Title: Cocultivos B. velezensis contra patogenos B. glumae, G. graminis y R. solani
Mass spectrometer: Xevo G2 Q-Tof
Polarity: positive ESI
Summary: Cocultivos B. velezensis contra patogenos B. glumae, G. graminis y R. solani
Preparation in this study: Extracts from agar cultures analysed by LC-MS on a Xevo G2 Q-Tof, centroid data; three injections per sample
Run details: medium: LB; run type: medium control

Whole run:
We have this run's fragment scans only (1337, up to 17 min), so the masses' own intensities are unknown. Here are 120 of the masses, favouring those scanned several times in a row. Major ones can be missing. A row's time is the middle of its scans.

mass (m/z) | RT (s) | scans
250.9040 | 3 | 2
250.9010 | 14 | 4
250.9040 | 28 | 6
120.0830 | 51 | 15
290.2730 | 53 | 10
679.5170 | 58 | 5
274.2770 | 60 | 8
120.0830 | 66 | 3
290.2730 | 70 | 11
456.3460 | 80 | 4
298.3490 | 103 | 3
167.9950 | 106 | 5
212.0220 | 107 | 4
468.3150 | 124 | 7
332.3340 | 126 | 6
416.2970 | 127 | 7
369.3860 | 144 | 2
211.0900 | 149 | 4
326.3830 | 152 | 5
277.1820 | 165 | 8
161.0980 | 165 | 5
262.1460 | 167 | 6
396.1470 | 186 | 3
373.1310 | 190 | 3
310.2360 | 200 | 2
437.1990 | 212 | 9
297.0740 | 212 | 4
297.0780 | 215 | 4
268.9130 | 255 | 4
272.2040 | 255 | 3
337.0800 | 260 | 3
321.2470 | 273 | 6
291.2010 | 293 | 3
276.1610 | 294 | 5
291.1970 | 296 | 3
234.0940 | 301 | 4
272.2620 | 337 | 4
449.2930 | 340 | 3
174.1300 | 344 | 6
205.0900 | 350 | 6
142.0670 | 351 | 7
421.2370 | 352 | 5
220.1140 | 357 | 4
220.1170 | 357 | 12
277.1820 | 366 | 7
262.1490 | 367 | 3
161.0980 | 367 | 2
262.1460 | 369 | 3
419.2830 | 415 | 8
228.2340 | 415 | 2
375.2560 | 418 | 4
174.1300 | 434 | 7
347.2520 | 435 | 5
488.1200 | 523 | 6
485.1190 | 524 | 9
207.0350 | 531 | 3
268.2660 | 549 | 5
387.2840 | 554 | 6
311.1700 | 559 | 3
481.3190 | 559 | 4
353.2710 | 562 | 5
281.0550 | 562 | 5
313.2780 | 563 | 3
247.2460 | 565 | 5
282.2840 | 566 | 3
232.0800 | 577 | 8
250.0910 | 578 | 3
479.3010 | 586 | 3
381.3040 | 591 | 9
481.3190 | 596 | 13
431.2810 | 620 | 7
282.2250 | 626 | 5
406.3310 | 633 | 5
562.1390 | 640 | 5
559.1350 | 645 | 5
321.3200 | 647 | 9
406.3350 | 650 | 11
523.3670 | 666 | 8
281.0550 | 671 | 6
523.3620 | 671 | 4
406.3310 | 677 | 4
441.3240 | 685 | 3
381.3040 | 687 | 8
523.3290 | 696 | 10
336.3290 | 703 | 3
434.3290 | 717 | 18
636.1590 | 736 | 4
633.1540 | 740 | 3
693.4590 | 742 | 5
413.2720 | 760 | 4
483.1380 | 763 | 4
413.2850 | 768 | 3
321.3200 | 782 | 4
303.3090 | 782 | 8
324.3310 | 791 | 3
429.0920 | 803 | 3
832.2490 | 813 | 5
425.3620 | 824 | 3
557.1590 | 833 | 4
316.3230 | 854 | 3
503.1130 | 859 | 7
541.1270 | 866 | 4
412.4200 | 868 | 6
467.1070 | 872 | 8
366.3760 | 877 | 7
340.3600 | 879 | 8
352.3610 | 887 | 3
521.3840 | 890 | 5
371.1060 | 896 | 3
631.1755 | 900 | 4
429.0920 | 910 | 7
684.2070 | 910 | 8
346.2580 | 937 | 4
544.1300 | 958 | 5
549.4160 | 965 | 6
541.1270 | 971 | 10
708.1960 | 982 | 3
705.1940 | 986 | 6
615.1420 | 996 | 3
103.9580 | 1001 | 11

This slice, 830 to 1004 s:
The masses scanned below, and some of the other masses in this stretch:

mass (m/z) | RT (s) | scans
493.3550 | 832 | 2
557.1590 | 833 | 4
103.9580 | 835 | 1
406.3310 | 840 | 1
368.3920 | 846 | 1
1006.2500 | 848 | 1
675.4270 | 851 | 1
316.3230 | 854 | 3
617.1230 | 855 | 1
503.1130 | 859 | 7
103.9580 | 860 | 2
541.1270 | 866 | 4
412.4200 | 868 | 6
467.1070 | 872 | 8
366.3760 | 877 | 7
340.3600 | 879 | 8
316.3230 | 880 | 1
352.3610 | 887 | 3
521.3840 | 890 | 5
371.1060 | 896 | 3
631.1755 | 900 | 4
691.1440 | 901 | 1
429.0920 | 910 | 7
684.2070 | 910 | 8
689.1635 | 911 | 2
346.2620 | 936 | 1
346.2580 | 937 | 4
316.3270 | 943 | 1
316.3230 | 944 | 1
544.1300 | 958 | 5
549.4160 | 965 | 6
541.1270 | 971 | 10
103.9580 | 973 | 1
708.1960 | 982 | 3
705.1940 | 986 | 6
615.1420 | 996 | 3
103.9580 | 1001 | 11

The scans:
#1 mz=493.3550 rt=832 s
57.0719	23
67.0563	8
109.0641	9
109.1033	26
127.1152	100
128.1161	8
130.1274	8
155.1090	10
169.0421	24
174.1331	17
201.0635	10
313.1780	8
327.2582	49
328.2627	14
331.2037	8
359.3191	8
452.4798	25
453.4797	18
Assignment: Best ion formula, uncertain: C27H50NaO6+. This scan alone may not settle the call. Some main peaks are unassigned, so the spectrum may be mixed.

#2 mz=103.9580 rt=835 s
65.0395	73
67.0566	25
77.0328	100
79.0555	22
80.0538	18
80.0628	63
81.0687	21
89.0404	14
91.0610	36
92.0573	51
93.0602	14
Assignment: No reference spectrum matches. No confident formula.

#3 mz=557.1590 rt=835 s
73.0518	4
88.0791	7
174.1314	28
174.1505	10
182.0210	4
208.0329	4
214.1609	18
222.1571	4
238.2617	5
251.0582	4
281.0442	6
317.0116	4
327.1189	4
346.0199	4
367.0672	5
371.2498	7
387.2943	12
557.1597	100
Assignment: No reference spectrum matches. No confident formula. Low-mass fragments fit 174.1505 C9H20NO2+.

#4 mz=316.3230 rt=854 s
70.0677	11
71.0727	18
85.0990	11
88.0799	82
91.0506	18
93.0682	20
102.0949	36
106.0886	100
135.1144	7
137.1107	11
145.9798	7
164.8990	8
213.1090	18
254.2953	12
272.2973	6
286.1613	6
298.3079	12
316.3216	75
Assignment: Likely formula C19H41NO2 ([M+H]+, ion C19H42NO2+). Some main peaks are unassigned, so the spectrum may be mixed.

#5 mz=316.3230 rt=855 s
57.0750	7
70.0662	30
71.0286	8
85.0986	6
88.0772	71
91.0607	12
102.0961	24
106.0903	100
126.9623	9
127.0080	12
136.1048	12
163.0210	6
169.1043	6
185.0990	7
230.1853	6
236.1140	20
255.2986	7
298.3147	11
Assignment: Likely formula C19H41NO2 ([M+H]+, ion C19H42NO2+). Some main peaks are unassigned, so the spectrum may be mixed.

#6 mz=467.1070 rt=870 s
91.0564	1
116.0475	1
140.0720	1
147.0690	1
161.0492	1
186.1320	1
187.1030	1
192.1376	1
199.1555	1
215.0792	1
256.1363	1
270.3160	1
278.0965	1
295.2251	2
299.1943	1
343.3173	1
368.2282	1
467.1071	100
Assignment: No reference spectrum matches. No confident formula. Low-mass fragments fit 140.0720 C7H10NO2+.

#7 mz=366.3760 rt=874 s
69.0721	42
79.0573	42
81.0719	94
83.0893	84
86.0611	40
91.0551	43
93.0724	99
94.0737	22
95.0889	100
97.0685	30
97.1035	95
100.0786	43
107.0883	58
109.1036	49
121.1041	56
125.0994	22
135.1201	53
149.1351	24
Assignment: Likely formula C24H47NO ([M+H]+, ion C24H48NO+). Some main peaks are unassigned, so the spectrum may be mixed.

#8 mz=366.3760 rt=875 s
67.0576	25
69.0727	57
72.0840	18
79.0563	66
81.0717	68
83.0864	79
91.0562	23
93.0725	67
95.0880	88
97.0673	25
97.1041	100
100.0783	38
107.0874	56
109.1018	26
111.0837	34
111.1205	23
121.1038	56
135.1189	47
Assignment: Best ion formula, uncertain: C24H48NO+. Some main peaks are unassigned, so the spectrum may be mixed.

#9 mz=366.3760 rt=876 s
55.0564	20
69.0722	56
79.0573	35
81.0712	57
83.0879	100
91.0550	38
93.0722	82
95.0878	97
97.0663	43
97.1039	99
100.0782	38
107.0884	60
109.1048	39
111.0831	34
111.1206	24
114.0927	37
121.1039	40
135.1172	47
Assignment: Likely formula C24H47NO ([M+H]+, ion C24H48NO+). Some main peaks are unassigned, so the spectrum may be mixed.

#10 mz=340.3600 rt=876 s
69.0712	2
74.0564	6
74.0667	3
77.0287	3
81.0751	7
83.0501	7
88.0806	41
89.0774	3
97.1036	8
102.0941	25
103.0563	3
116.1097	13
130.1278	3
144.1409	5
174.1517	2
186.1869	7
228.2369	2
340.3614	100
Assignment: Ion formula C22H46NO+; adduct and structure open. This scan alone may not settle the call.

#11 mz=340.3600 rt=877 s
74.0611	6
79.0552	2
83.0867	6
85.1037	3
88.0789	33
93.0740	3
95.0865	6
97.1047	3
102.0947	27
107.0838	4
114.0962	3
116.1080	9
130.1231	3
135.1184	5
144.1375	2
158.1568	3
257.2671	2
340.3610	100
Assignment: Ion formula C22H46NO+; adduct and structure open. This scan alone may not settle the call.

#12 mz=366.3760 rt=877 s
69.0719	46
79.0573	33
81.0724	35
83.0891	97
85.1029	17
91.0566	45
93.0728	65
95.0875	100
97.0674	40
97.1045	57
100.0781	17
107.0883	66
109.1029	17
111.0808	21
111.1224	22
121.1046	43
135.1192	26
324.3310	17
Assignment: Best ion formula, uncertain: C24H48NO+. Some main peaks are unassigned, so the spectrum may be mixed.

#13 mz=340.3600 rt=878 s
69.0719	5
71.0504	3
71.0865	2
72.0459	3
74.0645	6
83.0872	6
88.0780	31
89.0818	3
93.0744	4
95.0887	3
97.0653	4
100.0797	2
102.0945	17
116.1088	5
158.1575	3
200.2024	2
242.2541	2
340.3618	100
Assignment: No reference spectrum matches. No confident formula. Low-mass fragments fit 71.0865 C5H11+, 71.0504 C4H7O+.

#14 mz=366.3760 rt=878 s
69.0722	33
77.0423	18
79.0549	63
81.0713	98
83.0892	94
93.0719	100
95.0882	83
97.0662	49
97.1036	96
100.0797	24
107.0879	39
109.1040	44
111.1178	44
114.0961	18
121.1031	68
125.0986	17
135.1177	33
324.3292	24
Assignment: Likely formula C24H47NO ([M+H]+, ion C24H48NO+). Some main peaks are unassigned, so the spectrum may be mixed.

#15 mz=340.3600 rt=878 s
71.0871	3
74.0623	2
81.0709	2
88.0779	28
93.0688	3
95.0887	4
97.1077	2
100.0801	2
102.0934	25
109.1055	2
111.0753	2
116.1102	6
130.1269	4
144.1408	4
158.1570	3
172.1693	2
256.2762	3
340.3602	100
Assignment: Ion formula C22H46NO+; adduct and structure open. This scan alone may not settle the call.

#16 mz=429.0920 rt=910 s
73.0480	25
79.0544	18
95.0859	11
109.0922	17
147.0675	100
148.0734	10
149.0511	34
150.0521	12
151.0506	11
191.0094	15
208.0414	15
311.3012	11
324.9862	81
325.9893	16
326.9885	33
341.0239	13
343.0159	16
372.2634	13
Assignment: Reads as siloxane background ion. This scan alone may not settle the call. Estimated probability 0.93.

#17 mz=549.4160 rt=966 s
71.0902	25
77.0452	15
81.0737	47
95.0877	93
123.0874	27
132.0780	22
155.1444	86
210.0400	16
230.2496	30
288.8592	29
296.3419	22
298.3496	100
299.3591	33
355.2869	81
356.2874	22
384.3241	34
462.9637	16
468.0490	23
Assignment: Best ion formula, uncertain: C31H58NaO6+. This scan alone may not settle the call. Some main peaks are unassigned, so the spectrum may be mixed.

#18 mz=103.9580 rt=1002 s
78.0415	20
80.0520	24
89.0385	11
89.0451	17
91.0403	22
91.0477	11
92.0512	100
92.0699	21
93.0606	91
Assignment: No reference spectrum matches. No confident formula.

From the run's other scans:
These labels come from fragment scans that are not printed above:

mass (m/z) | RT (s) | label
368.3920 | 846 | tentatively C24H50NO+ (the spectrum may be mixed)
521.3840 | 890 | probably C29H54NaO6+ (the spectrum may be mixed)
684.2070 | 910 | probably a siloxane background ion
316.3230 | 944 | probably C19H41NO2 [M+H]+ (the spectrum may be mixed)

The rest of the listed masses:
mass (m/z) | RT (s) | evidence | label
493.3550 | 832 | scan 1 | tentatively C27H50NaO6+ (the spectrum may be mixed)
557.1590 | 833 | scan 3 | unknown
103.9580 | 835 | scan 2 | unknown
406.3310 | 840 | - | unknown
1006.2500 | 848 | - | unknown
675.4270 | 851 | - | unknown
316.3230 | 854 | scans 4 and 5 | probably C19H41NO2 [M+H]+ (the spectrum may be mixed)
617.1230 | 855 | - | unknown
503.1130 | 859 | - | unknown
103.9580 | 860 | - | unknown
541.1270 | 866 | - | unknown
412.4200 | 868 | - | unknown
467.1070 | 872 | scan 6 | unknown
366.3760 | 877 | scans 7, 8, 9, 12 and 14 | probably C24H47NO [M+H]+ (the spectrum may be mixed)
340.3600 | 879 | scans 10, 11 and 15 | probably C22H46NO+
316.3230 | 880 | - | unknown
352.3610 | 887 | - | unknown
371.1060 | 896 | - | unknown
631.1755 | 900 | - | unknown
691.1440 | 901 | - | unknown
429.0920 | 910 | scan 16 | probably a siloxane background ion
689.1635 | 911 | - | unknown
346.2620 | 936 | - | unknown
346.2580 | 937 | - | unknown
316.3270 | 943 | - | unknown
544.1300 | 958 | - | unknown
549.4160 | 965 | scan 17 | tentatively C31H58NaO6+ (the spectrum may be mixed)
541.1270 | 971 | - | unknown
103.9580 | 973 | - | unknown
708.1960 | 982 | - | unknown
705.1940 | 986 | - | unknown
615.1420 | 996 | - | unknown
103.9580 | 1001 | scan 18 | unknown